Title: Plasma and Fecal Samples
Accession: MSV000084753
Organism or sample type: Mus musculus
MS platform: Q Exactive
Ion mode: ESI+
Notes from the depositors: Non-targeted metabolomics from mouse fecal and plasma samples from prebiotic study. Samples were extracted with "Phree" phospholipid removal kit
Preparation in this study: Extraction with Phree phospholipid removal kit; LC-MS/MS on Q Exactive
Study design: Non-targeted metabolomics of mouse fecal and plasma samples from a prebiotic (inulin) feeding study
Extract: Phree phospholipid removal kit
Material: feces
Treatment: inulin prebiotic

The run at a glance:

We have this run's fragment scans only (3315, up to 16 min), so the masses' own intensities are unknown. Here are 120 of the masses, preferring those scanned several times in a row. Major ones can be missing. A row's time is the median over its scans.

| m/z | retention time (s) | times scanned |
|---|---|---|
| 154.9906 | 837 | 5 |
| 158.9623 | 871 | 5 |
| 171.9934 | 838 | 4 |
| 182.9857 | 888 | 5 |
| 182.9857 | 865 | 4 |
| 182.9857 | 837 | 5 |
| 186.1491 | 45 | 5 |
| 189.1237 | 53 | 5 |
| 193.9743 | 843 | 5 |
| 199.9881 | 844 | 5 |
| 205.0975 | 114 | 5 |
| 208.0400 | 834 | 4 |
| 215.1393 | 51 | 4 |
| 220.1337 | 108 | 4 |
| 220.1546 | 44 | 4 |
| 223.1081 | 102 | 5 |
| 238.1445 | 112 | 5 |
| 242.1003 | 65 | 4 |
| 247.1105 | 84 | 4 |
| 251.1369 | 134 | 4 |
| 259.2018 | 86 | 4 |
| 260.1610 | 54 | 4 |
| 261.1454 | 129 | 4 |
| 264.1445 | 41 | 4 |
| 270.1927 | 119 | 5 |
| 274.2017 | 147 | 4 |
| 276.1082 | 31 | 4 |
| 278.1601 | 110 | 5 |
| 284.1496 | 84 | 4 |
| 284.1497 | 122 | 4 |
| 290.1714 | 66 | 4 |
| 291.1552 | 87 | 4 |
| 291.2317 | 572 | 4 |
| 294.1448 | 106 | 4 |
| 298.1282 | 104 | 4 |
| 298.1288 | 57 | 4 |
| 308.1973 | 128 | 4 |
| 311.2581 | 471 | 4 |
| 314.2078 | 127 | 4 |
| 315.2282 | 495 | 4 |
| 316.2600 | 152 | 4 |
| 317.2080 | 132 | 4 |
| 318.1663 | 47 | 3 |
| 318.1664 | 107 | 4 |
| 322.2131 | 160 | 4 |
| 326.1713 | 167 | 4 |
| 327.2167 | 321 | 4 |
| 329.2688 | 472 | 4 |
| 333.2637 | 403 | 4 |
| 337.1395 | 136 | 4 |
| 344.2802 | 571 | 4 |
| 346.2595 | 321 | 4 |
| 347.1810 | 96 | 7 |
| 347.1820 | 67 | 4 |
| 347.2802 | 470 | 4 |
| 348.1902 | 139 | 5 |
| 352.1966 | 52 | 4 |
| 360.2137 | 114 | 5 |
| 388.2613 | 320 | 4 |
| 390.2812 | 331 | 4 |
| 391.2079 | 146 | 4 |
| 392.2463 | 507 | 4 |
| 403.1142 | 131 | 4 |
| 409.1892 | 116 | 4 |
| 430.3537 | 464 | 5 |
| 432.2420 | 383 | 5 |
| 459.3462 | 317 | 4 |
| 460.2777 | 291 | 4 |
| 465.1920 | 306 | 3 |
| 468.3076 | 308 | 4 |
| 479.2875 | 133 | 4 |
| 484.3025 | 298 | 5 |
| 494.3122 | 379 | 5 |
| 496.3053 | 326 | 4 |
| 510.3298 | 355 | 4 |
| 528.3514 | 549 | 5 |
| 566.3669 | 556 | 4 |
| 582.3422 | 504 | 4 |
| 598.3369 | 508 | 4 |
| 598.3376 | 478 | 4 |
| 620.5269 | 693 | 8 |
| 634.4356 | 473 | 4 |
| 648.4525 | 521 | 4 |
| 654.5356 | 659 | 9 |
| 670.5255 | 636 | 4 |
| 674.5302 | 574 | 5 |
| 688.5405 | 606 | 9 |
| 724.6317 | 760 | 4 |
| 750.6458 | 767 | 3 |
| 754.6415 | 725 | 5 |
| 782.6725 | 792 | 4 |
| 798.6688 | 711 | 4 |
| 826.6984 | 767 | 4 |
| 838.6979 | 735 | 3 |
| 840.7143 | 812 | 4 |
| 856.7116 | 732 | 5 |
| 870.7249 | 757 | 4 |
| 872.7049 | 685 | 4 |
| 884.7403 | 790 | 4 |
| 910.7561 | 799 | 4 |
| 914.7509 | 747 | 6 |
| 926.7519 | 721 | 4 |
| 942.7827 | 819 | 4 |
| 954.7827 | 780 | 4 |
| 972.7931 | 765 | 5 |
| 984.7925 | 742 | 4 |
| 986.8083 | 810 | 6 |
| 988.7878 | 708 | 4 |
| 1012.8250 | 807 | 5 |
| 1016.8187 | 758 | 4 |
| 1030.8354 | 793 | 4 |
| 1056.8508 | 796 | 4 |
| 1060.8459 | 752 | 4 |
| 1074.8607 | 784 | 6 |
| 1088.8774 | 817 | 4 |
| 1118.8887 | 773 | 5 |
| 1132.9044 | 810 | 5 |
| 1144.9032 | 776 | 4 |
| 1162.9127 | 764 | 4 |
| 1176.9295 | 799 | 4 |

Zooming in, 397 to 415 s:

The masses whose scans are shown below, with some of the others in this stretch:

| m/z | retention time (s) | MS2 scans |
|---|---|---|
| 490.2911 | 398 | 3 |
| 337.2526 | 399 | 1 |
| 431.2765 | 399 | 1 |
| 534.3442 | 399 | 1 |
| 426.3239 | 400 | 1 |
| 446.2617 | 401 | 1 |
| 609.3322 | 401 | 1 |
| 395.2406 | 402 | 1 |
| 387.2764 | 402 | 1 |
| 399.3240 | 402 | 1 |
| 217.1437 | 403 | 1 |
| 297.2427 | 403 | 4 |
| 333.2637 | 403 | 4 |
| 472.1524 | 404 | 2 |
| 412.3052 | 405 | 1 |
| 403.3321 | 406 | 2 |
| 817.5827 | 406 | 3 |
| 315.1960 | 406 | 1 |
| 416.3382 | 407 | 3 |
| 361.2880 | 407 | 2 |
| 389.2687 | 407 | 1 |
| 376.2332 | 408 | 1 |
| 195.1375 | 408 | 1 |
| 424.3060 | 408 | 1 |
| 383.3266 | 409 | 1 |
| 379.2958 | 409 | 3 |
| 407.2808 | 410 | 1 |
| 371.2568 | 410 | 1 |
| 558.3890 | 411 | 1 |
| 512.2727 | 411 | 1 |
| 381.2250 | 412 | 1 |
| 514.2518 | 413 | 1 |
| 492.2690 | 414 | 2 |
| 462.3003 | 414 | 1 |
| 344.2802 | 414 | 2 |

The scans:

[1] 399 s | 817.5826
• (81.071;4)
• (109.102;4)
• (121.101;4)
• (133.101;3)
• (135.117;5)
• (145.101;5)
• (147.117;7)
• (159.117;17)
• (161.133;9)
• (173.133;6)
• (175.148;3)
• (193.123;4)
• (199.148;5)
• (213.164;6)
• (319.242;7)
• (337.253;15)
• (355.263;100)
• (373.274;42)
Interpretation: Ion formula C48H81O10+; adduct and structure open. Confidence 1.00. Class: Steroids and steroid derivatives.
Annotated peaks: 81.071 = C6H9+; 135.117 = C10H15+; 145.101 = C11H13+; 147.117 = C11H15+; 159.117 = C12H15+; 161.133 = C12H17+; 173.133 = C13H17+; 199.148 = C15H19+; 213.164 = C16H21+; 319.242 = C24H31+; 337.253 = C24H33O+; 355.263 = C24H35O2+; 373.274 = C24H37O3+

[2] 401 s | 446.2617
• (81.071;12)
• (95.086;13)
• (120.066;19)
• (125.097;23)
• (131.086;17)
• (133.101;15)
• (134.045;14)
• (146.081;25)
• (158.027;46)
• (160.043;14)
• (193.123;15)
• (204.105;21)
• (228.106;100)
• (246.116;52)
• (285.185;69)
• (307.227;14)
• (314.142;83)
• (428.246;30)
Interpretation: Fragments with one fitting formula: 146.081 C6H12NO3+, 133.101 C10H13+, 131.086 C10H11+, 125.097 C8H13O+, 120.066 C4H10NO3+, 95.086 C7H11+, 81.071 C6H9+.

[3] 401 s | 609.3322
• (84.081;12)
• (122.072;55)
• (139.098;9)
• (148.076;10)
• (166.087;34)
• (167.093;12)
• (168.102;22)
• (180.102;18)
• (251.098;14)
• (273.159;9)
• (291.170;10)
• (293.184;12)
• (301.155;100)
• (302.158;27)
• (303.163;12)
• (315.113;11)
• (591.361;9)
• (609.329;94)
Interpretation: Fragments with one fitting formula: 167.093 C7H11N4O+, 139.098 C6H11N4+, 122.072 C6H8N3+, 84.081 C5H10N+.

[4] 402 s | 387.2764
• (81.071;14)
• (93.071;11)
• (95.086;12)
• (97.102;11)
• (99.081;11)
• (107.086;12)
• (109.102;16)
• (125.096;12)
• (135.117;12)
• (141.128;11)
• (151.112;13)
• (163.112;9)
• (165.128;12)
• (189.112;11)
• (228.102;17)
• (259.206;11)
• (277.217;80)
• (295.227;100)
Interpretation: C21H39O6+; most likely C21H38O6 as [M+H]+. No structure assigned. Confidence 0.94.
Annotated peaks: 81.071 = C6H9+; 93.071 = C7H9+; 95.086 = C7H11+; 97.102 = C7H13+; 99.081 = C6H11O+; 107.086 = C8H11+; 109.102 = C8H13+; 125.096 = C8H13O+; 135.117 = C10H15+; 141.128 = C9H17O+; 151.112 = C10H15O+; 163.112 = C11H15O+; 165.128 = C11H17O+; 189.112 = C9H17O4+; 259.206 = C18H27O+; 277.217 = C18H29O2+; 295.227 = C18H31O3+ (C3H8O3 lost)

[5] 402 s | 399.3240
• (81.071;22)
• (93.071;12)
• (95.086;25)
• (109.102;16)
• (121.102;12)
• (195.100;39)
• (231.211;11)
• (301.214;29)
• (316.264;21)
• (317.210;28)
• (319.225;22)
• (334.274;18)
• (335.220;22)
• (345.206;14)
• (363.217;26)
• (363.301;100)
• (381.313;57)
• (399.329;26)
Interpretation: C22H43N2O4+; most likely C22H42N2O4 as [M+H]+. No structure assigned. Confidence 0.73.
Annotated peaks: 81.071 = C6H9+; 93.071 = C7H9+; 95.086 = C7H11+; 109.102 = C8H13+; 121.102 = C9H13+; 301.214 = C15H29N2O4+ (C7H14 lost); 316.264 = C21H34NO+; 334.274 = C21H36NO2+; 363.301 = C22H39N2O2+ (2 H2O lost); 381.313 = C22H41N2O3+ (H2O lost)

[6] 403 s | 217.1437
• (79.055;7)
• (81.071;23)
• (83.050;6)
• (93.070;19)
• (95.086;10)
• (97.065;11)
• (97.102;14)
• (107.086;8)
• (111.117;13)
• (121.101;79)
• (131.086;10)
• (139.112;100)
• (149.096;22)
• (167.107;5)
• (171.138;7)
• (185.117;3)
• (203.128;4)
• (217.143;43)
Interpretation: [M+H]+, C11H20O4, COC(=O)CCCCCCCCC(=O)O, 10-Methoxy-10-oxodecanoic acid [level 2].
Annotated peaks: 79.055 = C6H7+; 81.071 = C6H9+; 83.050 = C5H7O+; 93.070 = C7H9+; 95.086 = C7H11+; 97.065 = C6H9O+; 97.102 = C7H13+; 107.086 = C8H11+; 111.117 = C8H15+; 121.101 = C9H13+; 131.086 = C10H11+; 139.112 = C9H15O+ (C2H6O3 lost); 149.096 = C10H13O+; 167.107 = C10H15O2+; 171.138 = C10H19O2+ (CH2O2 lost); 185.117 = C10H17O3+ (CH4O lost); 203.128 = C10H19O4+ (CH2 lost); 217.143 = precursor

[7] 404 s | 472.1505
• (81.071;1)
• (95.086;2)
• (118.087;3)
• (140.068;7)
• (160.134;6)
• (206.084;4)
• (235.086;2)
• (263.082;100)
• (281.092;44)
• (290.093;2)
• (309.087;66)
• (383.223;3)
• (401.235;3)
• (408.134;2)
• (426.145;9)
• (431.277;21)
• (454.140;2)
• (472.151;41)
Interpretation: C26H22N3O6+; most likely C26H21N3O6 as [M+H]+. No structure assigned. Confidence 0.97.
Chance of each structure for C26H21N3O6 [M+H]+: O=C(NC(Cc1ccc(O)cc1)C(=O)O)c1cc2c([nH]c3ccccc32)c(-c2ccc(CO)o2)n1 (in silico), p=19%; something else, p=81%
Annotated peaks: 263.082 = C16H11N2O2+; 281.092 = C16H13N2O3+; 309.087 = C17H13N2O4+; 426.145 = C25H20N3O4+ (CH2O2 lost); 472.151 = precursor

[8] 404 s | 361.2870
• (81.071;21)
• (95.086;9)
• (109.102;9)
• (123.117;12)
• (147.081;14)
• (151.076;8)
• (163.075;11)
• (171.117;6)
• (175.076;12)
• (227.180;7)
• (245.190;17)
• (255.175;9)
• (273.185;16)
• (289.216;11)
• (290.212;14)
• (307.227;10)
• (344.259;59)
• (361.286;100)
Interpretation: Ion formula C22H37N2O2+; adduct and structure open. Confidence 0.96.
Annotated peaks: 81.071 = C6H9+; 95.086 = C7H11+; 109.102 = C8H13+; 123.117 = C9H15+; 147.081 = C10H11O+; 151.076 = C9H11O2+; 163.075 = C10H11O2+; 171.117 = C13H15+; 175.076 = C11H11O2+; 227.180 = C17H23+; 245.190 = C17H25O+; 273.185 = C18H25O2+ (C4H12N2 lost); 289.216 = C19H29O2+ (C3H8N2 lost); 290.212 = C18H28NO2+ (C4H9N lost); 344.259 = C22H34NO2+ (NH3 lost); 361.286 = precursor

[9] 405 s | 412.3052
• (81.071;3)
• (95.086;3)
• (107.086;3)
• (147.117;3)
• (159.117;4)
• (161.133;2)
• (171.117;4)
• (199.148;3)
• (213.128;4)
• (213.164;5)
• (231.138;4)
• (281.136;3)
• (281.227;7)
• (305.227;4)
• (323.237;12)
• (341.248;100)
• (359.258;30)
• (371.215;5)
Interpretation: [M+NH4]+ of C23H38O5; best candidate, uncertain: Norcholic acid, CC(CC(=O)O)C1CCC2C3C(O)CC4CC(O)CCC4(C)C3CC(O)C12C. Confidence 0.53. Class: Steroids and steroid derivatives.
Chance of each structure for C23H38O5 [M+NH4]+: Norcholic acid, CC(CC(=O)O)C1CCC2C3C(O)CC4CC(O)CCC4(C)C3CC(O)C12C, p=53%; CC(CCC(=O)O)C1CCC2C1C(O)CC1C2C(O)CC2CC(O)CCC21C, p=8%; CC(CCC(=O)O)C1CCC2C3C(O)CC4CC(O)CCC4C3CC(O)C12C, p=5%; Noravicholic acid, CC(CC(=O)O)C1C(O)CC2C3C(O)CC4CC(O)CCC4(C)C3CCC21C, p=4%; CC(CCC(=O)O)C1C(O)CC2C1CCC1C2C(O)CC2CC(O)CCC21C, p=4%; something else, p=26%
Annotated peaks: 159.117 = C12H15+; 171.117 = C13H15+; 213.128 = C15H17O+; 213.164 = C16H21+; 281.227 = C21H29+; 323.237 = C23H31O+; 341.248 = C23H33O2+; 359.258 = C23H35O3+ (2 H2O + NH3 lost)

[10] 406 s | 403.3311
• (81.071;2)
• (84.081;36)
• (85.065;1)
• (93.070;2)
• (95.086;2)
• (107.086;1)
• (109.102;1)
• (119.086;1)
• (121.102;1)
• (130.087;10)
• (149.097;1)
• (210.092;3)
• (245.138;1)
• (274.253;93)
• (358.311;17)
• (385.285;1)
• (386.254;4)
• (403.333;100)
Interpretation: Formula candidates: C25H43N2O2+, score 0.28. Precursor loses CH3NO to 358.311. Fragments with one fitting formula: 130.087 C6H12NO2+, 84.081 C5H10N+.

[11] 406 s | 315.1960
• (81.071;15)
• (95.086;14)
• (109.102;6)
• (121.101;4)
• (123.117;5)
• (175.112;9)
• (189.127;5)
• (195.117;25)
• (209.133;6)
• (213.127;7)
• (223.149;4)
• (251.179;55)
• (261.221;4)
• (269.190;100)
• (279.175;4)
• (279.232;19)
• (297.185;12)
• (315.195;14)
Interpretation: Level 3: related to the [M+H-H2O]+ ion of 7-hydroxy-1,4a-dimethyl-9-oxo-7-propan-2-yl-2,3,4,4b,5,6,10,10a-octahydrophenanthrene-1-carboxylic acid, CC(C)C1(O)C=C2C(=O)CC3C(C)(C(=O)O)CCCC3(C)C2CC1, with -H2 (-2.0157 Da). That gives C20H27O3+. The link is tentative.
Annotated peaks: 81.071 = C6H9+; 95.086 = C7H11+; 109.102 = C8H13+; 121.101 = C9H13+; 123.117 = C9H15+; 175.112 = C12H15O+; 189.127 = C13H17O+; 195.117 = C15H15+; 209.133 = C16H17+; 213.127 = C15H17O+; 223.149 = C17H19+ (C3H8O3 lost); 251.179 = C19H23+ (CH2O2 + H2O lost); 269.190 = C19H25O+ (CH2O2 lost); 297.185 = C20H25O2+ (H2O lost); 315.195 = precursor

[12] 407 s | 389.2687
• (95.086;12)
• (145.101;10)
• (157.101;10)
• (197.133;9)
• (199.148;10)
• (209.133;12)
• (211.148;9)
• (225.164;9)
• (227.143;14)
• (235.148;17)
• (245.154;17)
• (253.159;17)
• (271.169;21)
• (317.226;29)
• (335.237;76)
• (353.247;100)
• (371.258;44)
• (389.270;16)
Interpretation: Ion formula C24H37O4+; adduct and structure open. Confidence 1.00. Class: Steroids and steroid derivatives.
Annotated peaks: 95.086 = C7H11+; 145.101 = C11H13+; 157.101 = C12H13+; 197.133 = C15H17+; 199.148 = C15H19+; 209.133 = C16H17+; 211.148 = C16H19+; 225.164 = C17H21+; 227.143 = C16H19O+; 245.154 = C16H21O2+; 271.169 = C18H23O2+; 317.226 = C24H29+; 335.237 = C24H31O+ (3 H2O lost); 353.247 = C24H33O2+ (2 H2O lost); 371.258 = C24H35O3+ (H2O lost); 389.270 = precursor

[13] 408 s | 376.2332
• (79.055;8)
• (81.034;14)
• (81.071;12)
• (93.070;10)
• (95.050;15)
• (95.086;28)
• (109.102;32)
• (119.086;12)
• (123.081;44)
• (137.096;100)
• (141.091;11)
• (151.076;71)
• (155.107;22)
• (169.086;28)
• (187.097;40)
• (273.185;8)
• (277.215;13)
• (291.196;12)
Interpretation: Formula candidates: C18H34NO7+, score 0.85. Under C18H34NO7+: assigned ions: 187.097 C9H15O4+, 169.086 C9H13O3+, 155.107 C9H15O2+, 151.076 C9H11O2+, 141.091 C8H13O2+, 137.096 C9H13O+, 123.081 C8H11O+, 119.086 C9H11+, 109.102 C8H13+, 95.086 C7H11+, 95.050 C6H7O+, 93.070 C7H9+, 81.071 C6H9+, 81.034 C5H5O+, 79.055 C6H7+.

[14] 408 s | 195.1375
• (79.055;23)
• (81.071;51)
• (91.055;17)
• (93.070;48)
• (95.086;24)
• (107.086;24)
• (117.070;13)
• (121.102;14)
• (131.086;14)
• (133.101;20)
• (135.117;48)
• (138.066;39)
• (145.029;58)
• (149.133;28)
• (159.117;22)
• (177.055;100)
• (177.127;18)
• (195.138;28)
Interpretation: Ion formula C12H19O2+; adduct and structure open. Confidence 1.00.
Annotated peaks: 79.055 = C6H7+; 81.071 = C6H9+; 91.055 = C7H7+; 93.070 = C7H9+; 95.086 = C7H11+; 107.086 = C8H11+ (C4H8O2 lost); 117.070 = C9H9+; 121.102 = C9H13+ (C3H6O2 lost); 131.086 = C10H11+; 133.101 = C10H13+ (C2H6O2 lost); 135.117 = C10H15+ (C2H4O2 lost); 149.133 = C11H17+ (CH2O2 lost); 159.117 = C12H15+ (2 H2O lost); 177.127 = C12H17O+ (H2O lost); 195.138 = precursor

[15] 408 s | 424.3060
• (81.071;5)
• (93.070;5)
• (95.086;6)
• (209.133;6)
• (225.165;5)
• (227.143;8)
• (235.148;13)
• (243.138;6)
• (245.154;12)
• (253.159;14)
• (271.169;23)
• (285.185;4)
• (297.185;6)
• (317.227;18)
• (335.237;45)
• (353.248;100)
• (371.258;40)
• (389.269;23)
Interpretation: [M+NH4]+ of C24H38O5; best candidate, uncertain: 7-Ketodeoxycholic acid, CC(CCC(=O)O)C1CCC2C3C(=O)CC4CC(O)CCC4(C)C3CC(O)C12C. Confidence 0.66. Class: Steroids and steroid derivatives.
Chance of each structure for C24H38O5 [M+NH4]+: 7-Ketodeoxycholic acid, CC(CCC(=O)O)C1CCC2C3C(=O)CC4CC(O)CCC4(C)C3CC(O)C12C, p=66%; something else, p=34%
Annotated peaks: 81.071 = C6H9+; 93.070 = C7H9+; 95.086 = C7H11+; 209.133 = C16H17+; 225.165 = C17H21+; 227.143 = C16H19O+; 335.237 = C24H31O+; 353.248 = C24H33O2+; 371.258 = C24H35O3+ (2 H2O + NH3 lost); 389.269 = C24H37O4+ (H2O + NH3 lost)

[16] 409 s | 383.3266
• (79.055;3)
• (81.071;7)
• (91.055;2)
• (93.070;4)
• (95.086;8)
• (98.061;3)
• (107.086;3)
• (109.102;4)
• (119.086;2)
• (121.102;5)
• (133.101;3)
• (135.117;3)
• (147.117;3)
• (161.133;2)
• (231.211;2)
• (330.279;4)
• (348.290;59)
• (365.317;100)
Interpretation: C22H43N2O3+; most likely C22H42N2O3 as [M+H]+. No structure assigned. Confidence 0.94.
Annotated peaks: 81.071 = C6H9+; 93.070 = C7H9+; 95.086 = C7H11+; 109.102 = C8H13+; 121.102 = C9H13+; 348.290 = C22H38NO2+ (H2O + NH3 lost); 365.317 = C22H41N2O2+ (H2O lost)

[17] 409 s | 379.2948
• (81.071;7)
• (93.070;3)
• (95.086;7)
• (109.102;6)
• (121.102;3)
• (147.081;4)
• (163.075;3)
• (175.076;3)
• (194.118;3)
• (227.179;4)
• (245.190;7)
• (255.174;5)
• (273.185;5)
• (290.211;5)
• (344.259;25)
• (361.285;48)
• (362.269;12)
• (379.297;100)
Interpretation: C22H39N2O3+; most likely C22H38N2O3 as [M+H]+. No structure assigned. Confidence 0.88.
Annotated peaks: 93.070 = C7H9+; 95.086 = C7H11+; 109.102 = C8H13+; 121.102 = C9H13+; 147.081 = C10H11O+; 163.075 = C10H11O2+; 175.076 = C11H11O2+; 194.118 = C11H16NO2+; 245.190 = C17H25O+; 290.211 = C18H28NO2+ (C4H11NO lost); 344.259 = C22H34NO2+ (H2O + NH3 lost); 361.285 = C22H37N2O2+ (H2O lost); 362.269 = C22H36NO3+ (NH3 lost); 379.297 = precursor

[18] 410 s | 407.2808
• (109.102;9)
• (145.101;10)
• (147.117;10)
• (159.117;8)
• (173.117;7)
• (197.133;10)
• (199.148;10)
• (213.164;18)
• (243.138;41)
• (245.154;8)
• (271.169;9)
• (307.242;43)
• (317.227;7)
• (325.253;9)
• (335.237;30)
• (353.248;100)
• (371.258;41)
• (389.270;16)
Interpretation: Comes out with scan 15, and the two masses fit one molecule, C24H38O5, as [M+NH4]+ there and [M+H]+ here. Without that clue: Level 2: 3-alpha-7-beta-12-keto | C24H38O5 | [M+H]+ | CC(CCC(=O)O)C1CCC2C3C(O)CC4CC(O)CCC4(C)C3CC(=O)C12C. Belongs to Steroids and steroid derivatives.
Annotated peaks: 109.102 = C8H13+; 145.101 = C11H13+; 147.117 = C11H15+; 159.117 = C12H15+; 197.133 = C15H17+; 199.148 = C15H19+; 213.164 = C16H21+; 245.154 = C16H21O2+; 307.242 = C23H31+; 317.227 = C24H29+; 325.253 = C23H33O+; 335.237 = C24H31O+; 353.248 = C24H33O2+ (3 H2O lost); 371.258 = C24H35O3+ (2 H2O lost); 389.270 = C24H37O4+ (H2O lost)

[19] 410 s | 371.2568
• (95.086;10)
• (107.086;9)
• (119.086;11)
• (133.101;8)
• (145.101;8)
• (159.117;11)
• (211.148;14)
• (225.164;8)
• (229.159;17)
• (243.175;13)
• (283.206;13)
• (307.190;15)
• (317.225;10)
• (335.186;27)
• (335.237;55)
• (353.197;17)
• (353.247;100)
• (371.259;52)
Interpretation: Likely 3-Dehydrocholic acid, CC(CCC(=O)O)C1CCC2C3C(O)CC4CC(=O)CCC4(C)C3CC(O)C12C or a close isomer (C24H38O5, [M+H-2H2O]+). Confidence 0.73. Class: Steroids and steroid derivatives.
Chance of each structure: 3-Dehydrocholic acid, CC(CCC(=O)O)C1CCC2C3C(O)CC4CC(=O)CCC4(C)C3CC(O)C12C as [M+H-2H2O]+, p=19%; 3-Oxo-5beta-chola-7,11-dien-24-oic Acid, CC(CCC(=O)O)C1CCC2C3=CCC4CC(=O)CCC4(C)C3C=CC21C as [M+H]+, p=5%; CC(CCC(=O)O)C1CCC2C3CCC4CC(O)CC(=O)C4(C)C3CC(O)C12C as [M+H-2H2O]+, p=4%; something else, p=72%
Annotated peaks: 95.086 = C7H11+; 107.086 = C8H11+; 119.086 = C9H11+; 133.101 = C10H13+; 145.101 = C11H13+; 159.117 = C12H15+; 211.148 = C16H19+; 225.164 = C17H21+; 229.159 = C16H21O+; 243.175 = C17H23O+; 283.206 = C20H27O+ (C4H8O2 lost); 335.237 = C24H31O+ (2 H2O lost); 353.247 = C24H33O2+ (H2O lost); 371.259 = precursor

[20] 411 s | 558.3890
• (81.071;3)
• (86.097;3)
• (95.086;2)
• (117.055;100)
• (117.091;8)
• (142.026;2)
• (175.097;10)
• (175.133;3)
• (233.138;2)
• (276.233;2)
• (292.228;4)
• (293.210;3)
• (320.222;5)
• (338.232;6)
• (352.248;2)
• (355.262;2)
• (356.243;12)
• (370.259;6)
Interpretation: Fragments with one fitting formula: 117.091 C6H13O2+, 117.055 C5H9O3+.

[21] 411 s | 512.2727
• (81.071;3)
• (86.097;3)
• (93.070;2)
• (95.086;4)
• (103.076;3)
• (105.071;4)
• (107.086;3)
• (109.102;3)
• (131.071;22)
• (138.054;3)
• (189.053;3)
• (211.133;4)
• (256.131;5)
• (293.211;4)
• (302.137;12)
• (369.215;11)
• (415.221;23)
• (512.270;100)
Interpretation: Fragments with one fitting formula: 131.071 C6H11O3+, 109.102 C8H13+, 107.086 C8H11+, 105.071 C8H9+, 103.076 C5H11O2+, 95.086 C7H11+, 93.070 C7H9+, 86.097 C5H12N+, 81.071 C6H9+.

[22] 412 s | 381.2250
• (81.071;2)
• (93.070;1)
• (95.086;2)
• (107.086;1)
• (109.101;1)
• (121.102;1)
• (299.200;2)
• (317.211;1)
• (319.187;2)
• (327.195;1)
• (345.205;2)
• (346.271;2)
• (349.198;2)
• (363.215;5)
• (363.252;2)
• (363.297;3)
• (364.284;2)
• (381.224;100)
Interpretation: Precursor loses H2O to 363.215, CH4O to 349.198, 2 H2O to 345.205. Fragments with one fitting formula: 121.102 C9H13+, 109.101 C8H13+, 107.086 C8H11+, 95.086 C7H11+, 93.070 C7H9+, 81.071 C6H9+.

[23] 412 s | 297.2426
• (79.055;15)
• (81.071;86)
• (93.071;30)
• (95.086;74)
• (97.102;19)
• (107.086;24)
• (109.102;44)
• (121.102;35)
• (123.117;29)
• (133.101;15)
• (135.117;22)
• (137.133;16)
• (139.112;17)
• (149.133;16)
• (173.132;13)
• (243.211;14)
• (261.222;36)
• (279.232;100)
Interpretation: Ion formula C18H33O3+; adduct and structure open. Confidence 1.00.
Annotated peaks: 79.055 = C6H7+; 81.071 = C6H9+; 93.071 = C7H9+; 95.086 = C7H11+; 97.102 = C7H13+; 107.086 = C8H11+; 109.102 = C8H13+; 121.102 = C9H13+; 123.117 = C9H15+; 133.101 = C10H13+; 135.117 = C10H15+; 137.133 = C10H17+; 139.112 = C9H15O+; 149.133 = C11H17+; 243.211 = C18H27+ (3 H2O lost); 261.222 = C18H29O+ (2 H2O lost); 279.232 = C18H31O2+ (H2O lost)

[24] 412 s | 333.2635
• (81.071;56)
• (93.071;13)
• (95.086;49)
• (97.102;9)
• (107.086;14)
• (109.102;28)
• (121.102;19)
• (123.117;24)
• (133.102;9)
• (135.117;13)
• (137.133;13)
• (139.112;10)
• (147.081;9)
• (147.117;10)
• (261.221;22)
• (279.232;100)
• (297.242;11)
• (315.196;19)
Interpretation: C18H37O5+; most likely C18H36O5 as [M+H]+. No structure assigned. Confidence 0.99. Class: Fatty Acyls.
Annotated peaks: 81.071 = C6H9+; 93.071 = C7H9+; 95.086 = C7H11+; 97.102 = C7H13+; 107.086 = C8H11+; 109.102 = C8H13+; 121.102 = C9H13+; 123.117 = C9H15+; 133.102 = C10H13+; 135.117 = C10H15+; 137.133 = C10H17+; 139.112 = C9H15O+; 147.081 = C10H11O+; 147.117 = C11H15+; 261.221 = C18H29O+; 279.232 = C18H31O2+ (3 H2O lost); 297.242 = C18H33O3+ (2 H2O lost)

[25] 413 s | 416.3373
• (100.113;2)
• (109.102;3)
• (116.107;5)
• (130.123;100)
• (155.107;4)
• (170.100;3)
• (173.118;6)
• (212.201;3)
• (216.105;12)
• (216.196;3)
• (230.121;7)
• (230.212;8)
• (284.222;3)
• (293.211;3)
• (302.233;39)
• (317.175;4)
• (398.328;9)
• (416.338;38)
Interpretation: Level 4: C23H45NO5 | [M+H]+.
Annotated peaks: 116.107 = C6H14NO+; 130.123 = C7H16NO+; 173.118 = C9H17O3+; 230.212 = C13H28NO2+; 302.233 = C16H32NO4+; 398.328 = C23H44NO4+ (H2O lost); 416.338 = precursor

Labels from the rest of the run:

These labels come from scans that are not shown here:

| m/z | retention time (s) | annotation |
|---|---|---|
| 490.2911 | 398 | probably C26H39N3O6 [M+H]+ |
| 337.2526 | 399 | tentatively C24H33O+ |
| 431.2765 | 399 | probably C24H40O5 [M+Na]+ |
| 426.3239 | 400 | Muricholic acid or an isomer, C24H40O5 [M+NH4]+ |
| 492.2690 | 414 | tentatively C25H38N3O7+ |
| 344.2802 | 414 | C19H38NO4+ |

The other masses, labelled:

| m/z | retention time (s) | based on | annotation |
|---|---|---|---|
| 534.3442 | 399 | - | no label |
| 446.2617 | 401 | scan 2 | no label |
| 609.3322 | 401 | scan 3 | no label |
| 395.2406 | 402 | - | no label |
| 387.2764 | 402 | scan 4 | probably C21H38O6 [M+H]+ |
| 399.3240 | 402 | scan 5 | probably C22H42N2O4 [M+H]+ |
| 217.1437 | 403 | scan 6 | putatively 10-Methoxy-10-oxodecanoic acid, C11H20O4 [M+H]+, usually a lab contaminant |
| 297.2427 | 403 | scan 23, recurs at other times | C18H33O3+ (perhaps background, or a peak's tail) |
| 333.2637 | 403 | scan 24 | probably C18H36O5 [M+H]+ |
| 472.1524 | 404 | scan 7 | probably C26H21N3O6 [M+H]+ |
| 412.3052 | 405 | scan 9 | tentatively Norcholic acid, C23H38O5 [M+NH4]+ |
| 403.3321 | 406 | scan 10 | no label |
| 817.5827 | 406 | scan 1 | C48H81O10+ |
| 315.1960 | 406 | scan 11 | C20H27O3+ |
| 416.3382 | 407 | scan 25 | probably C23H45NO5 [M+H]+ |
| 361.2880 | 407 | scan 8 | C22H37N2O2+ |
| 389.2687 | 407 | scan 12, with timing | probably [M+H-H2O]+ of the molecule that gives 407.2808 (putatively 3-alpha-7-beta-12-keto) |
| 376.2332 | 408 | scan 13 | no label |
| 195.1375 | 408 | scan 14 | C12H19O2+ |
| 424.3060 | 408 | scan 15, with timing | tentatively 7-Ketodeoxycholic acid, C24H38O5 [M+NH4]+, though it may just be [M+NH4]+ of the molecule that gives 407.2808 (putatively 3-alpha-7-beta-12-keto) |
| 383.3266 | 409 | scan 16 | probably C22H42N2O3 [M+H]+ |
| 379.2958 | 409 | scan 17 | probably C22H38N2O3 [M+H]+ |
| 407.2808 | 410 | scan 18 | putatively 3-alpha-7-beta-12-keto, C24H38O5 [M+H]+ |
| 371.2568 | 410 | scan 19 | likely 3-Dehydrocholic acid or an isomer, C24H38O5 [M+H-2H2O]+ |
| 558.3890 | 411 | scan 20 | no label |
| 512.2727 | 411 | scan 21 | no label |
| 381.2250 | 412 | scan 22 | no label |
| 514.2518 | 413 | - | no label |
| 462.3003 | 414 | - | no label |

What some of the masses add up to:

- At 410 s, 2 masses probably come from one molecule, putatively 3-alpha-7-beta-12-keto (C24H38O5): 407.2808 [M+H]+ and 389.2687 [M+H-H2O]+.